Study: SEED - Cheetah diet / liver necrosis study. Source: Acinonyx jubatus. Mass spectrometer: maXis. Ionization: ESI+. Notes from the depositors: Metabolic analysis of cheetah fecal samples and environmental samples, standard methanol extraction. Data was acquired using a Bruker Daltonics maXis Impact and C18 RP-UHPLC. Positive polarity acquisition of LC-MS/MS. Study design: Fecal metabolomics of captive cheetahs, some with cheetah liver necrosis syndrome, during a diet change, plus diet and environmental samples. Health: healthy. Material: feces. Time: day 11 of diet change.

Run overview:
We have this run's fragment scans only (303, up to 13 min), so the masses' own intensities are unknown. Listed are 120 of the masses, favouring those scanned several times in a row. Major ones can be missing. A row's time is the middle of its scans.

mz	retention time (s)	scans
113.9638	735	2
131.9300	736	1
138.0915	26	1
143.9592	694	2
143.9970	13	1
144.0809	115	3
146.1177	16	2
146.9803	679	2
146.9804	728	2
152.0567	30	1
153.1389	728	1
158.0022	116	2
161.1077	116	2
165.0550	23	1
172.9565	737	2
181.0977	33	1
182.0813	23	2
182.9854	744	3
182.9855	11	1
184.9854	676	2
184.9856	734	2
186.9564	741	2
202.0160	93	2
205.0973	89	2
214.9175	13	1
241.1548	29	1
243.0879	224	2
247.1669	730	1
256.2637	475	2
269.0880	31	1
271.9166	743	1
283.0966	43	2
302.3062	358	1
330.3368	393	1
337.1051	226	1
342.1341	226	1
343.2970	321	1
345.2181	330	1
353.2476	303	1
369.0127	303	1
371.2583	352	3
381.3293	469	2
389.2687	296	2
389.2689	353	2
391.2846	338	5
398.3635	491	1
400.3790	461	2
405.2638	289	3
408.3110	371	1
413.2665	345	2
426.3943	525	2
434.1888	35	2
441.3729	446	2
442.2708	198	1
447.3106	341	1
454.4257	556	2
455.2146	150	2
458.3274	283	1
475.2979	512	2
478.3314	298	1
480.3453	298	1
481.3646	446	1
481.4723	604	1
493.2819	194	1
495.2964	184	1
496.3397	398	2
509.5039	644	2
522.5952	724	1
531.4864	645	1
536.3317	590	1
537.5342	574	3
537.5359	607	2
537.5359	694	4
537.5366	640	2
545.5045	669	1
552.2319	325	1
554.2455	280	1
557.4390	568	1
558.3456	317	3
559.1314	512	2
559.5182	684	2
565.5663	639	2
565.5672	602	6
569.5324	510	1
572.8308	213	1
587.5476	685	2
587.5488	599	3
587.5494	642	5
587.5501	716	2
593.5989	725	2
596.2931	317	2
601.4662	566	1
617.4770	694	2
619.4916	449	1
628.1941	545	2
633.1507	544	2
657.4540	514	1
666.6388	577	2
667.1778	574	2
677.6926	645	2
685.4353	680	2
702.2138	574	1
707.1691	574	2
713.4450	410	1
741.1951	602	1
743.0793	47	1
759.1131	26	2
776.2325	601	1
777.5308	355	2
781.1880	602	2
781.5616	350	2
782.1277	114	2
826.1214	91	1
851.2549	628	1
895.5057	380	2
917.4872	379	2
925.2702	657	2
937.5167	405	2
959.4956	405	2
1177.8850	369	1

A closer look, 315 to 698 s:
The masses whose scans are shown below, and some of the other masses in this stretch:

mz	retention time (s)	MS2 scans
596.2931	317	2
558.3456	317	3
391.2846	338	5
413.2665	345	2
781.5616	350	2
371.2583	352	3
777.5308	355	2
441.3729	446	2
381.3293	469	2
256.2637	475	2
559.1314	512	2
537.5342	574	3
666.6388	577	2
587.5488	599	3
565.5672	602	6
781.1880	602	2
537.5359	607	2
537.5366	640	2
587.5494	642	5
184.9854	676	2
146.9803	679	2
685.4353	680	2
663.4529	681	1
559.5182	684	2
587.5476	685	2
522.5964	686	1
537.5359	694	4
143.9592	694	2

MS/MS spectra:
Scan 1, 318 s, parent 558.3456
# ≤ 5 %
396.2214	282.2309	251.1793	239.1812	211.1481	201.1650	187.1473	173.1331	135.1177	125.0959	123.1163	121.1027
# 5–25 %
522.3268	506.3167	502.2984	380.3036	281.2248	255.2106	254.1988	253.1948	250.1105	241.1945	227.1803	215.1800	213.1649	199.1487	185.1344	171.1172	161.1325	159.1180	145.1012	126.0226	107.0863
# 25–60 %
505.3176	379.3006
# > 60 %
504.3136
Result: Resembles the [M+H-H2O]+ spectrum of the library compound (CC(CCC(O)C(C)C(=O)NCCS(=O)(=O)O)C1CCC2C3C(O)CC4CC(O)CCC4(C)C3CC(O)C12C, m/z 556.3303); the precursor differs by +H2. That gives C29H52NO7S+. The formula is firmer than the structure.
Annotated peaks:
  126.0226 C2H8NO3S+
  135.1177 C10H15+
  145.1012 C11H13+
  161.1325 C12H17+
  171.1172 C13H15+
  173.1331 C13H17+
  187.1473 C14H19+
  199.1487 C15H19+
  211.1481 C16H19+
  213.1649 C16H21+
  215.1800 C16H23+
  227.1803 C17H23+
  241.1945 C18H25+
  250.1105 C10H20NO4S+
  253.1948 C19H25+
  255.2106 C19H27+
  379.3006 C27H39O+
  504.3136 C29H46NO4S+ loss of 3 H2O
  522.3268 C29H48NO5S+ loss of 2 H2O

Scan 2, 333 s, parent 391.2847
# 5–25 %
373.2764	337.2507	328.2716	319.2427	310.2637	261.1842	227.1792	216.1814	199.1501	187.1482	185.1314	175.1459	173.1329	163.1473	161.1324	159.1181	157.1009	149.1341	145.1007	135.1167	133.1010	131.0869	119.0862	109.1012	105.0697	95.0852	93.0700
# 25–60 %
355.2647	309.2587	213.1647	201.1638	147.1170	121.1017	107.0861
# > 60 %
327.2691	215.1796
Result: Neutral formula C24H38O4 ([M+H]+); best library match 12-Ketolithocholic acid, SMILES CC(CCC(=O)O)C1CCC2C3CCC4CC(O)CCC4(C)C3CC(=O)C12C. Class: Lipids and lipid-like molecules > Steroids and steroid derivatives.
Annotated peaks:
  95.0852 C7H11+
  105.0697 C8H9+
  107.0861 C8H11+
  109.1012 C8H13+
  119.0862 C9H11+
  121.1017 C9H13+
  133.1010 C10H13+
  135.1167 C10H15+
  145.1007 C11H13+
  147.1170 C11H15+
  157.1009 C12H13+
  161.1324 C12H17+
  163.1473 C12H19+
  173.1329 C13H17+
  187.1482 C14H19+
  201.1638 C15H21+
  213.1647 C16H21+
  215.1796 C16H23+
  227.1792 C17H23+
  261.1842 C17H25O2+
  309.2587 C23H33+
  319.2427 C24H31+
  327.2691 C23H35O+ loss of CH2O2 + H2O
  355.2647 C24H35O2+ loss of 2 H2O

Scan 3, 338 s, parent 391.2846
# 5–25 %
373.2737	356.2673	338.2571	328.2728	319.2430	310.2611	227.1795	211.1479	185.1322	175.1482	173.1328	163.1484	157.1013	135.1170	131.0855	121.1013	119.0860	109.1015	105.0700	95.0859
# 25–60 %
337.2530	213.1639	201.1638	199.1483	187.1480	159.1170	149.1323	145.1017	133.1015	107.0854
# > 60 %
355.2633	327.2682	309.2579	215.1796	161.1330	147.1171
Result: C24H38O4, seen as [M+H]+. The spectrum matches 12-Ketolithocholic acid, CC(CCC(=O)O)C1CCC2C3CCC4CC(O)CCC4(C)C3CC(=O)C12C (MSI level 2). Stereochemistry is not determined. Belongs to Lipids and lipid-like molecules > Steroids and steroid derivatives.
Annotated peaks:
  95.0859 C7H11+
  105.0700 C8H9+
  107.0854 C8H11+
  109.1015 C8H13+
  119.0860 C9H11+
  121.1013 C9H13+
  131.0855 C10H11+
  133.1015 C10H13+
  135.1170 C10H15+
  145.1017 C11H13+
  147.1171 C11H15+
  149.1323 C11H17+
  157.1013 C12H13+
  159.1170 C12H15+
  161.1330 C12H17+
  163.1484 C12H19+
  173.1328 C13H17+
  175.1482 C13H19+
  185.1322 C14H17+
  187.1480 C14H19+
  199.1483 C15H19+
  201.1638 C15H21+
  211.1479 C16H19+
  213.1639 C16H21+
  215.1796 C16H23+
  227.1795 C17H23+
  309.2579 C23H33+
  319.2430 C24H31+
  327.2682 C23H35O+ loss of CH2O2 + H2O
  337.2530 C24H33O+ loss of 3 H2O
  355.2633 C24H35O2+ loss of 2 H2O
  373.2737 C24H37O3+ loss of H2O

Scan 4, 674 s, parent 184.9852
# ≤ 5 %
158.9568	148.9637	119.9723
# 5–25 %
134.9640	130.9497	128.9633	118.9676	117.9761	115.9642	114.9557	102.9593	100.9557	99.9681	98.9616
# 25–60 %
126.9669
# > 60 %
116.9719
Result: Likely inorganic or metal-containing ion.

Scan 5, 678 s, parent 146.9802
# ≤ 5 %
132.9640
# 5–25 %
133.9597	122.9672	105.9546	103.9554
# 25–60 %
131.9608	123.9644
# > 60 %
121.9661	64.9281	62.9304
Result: Likely inorganic or metal-containing ion.

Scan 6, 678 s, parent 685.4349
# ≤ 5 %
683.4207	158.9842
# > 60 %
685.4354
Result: Ion formula C42H63NaO4P+; adduct and structure open. This ion alone may not settle the call.

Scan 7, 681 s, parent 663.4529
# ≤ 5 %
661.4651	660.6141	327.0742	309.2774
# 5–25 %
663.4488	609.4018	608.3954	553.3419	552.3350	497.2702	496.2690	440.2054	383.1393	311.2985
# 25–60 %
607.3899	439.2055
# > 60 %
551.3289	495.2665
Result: C42H63O4P, seen as [M+H]+. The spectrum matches Tris(2,4-di-tert-butylphenyl)phosphate, CC(C)(C)c1ccc(OP(=O)(Oc2ccc(C(C)(C)C)cc2C(C)(C)C)Oc2ccc(C(C)(C)C)cc2C(C)(C)C)c(C(C)(C)C)c1 (MSI level 2). A positional isomer or stereoisomer could give the same spectrum. Belongs to Organic acids and derivatives / Organic phosphoric acids and derivatives.
Annotated peaks:
  495.2665 C30H40O4P+
  551.3289 C34H48O4P+
  607.3899 C38H56O4P+ loss of C4H8
  663.4488 precursor

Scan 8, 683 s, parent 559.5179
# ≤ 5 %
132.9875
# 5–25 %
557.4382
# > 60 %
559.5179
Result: Likely inorganic or metal-containing ion. A better scan would help confirm this.

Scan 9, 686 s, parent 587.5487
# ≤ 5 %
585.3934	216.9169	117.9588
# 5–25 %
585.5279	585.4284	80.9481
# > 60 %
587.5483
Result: Likely inorganic or metal-containing ion.

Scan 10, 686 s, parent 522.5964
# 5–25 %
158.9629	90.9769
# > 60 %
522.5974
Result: Best ion formula, uncertain: C36H76N+. A better scan would help confirm this.

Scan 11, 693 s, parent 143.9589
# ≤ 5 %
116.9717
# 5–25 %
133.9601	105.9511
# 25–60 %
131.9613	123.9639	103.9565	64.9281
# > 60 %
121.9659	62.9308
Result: Likely inorganic or metal-containing ion.

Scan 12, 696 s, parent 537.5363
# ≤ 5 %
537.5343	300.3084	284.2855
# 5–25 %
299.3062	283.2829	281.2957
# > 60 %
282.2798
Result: [M+H]+ of C34H68N2O2; a weak lead is N-[2-(hexadecanoylamino)ethyl]hexadecanamide, CCCCCCCCCCCCCCCC(=O)NCCNC(=O)CCCCCCCCCCCCCCC or something close to it. Class: Fatty Acyls.
Annotated peaks:
  281.2957 C18H37N2+
  282.2798 C18H36NO+
  299.3062 C18H39N2O+
  537.5343 precursor

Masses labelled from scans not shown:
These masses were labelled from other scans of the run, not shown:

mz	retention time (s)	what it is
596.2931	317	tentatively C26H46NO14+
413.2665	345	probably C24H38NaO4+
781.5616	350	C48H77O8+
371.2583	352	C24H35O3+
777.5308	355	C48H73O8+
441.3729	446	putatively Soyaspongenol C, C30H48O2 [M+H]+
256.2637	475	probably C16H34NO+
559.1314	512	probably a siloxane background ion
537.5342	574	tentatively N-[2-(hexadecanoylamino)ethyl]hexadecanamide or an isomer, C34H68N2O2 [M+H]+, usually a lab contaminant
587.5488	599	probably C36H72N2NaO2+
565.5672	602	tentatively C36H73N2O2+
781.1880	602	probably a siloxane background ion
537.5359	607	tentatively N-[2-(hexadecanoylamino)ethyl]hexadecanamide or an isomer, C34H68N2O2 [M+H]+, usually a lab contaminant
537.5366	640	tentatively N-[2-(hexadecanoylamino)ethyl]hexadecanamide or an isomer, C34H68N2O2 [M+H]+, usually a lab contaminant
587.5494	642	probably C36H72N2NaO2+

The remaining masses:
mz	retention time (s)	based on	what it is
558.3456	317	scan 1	C29H52NO7S+
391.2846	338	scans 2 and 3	putatively 12-Ketolithocholic acid, C24H38O4 [M+H]+
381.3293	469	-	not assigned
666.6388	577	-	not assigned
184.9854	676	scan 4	probably an inorganic or metal-containing ion
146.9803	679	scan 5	probably an inorganic or metal-containing ion
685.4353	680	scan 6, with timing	probably [M+Na]+ of the molecule that gives 663.4529 (putatively Tris(2,4-di-tert-butylphenyl)phosphate), usually a lab contaminant
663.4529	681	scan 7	putatively Tris(2,4-di-tert-butylphenyl)phosphate, C42H63O4P [M+H]+, usually a lab contaminant
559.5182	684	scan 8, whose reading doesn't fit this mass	not assigned
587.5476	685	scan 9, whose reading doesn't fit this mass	not assigned
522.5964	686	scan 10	tentatively C36H76N+
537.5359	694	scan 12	tentatively N-[2-(hexadecanoylamino)ethyl]hexadecanamide or an isomer, C34H68N2O2 [M+H]+, usually a lab contaminant
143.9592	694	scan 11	probably an inorganic or metal-containing ion

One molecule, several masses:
- At 681 s, 2 masses probably come from one molecule, putatively Tris(2,4-di-tert-butylphenyl)phosphate (C42H63O4P), usually a lab contaminant: 663.4529 [M+H]+ and 685.4353 [M+Na]+.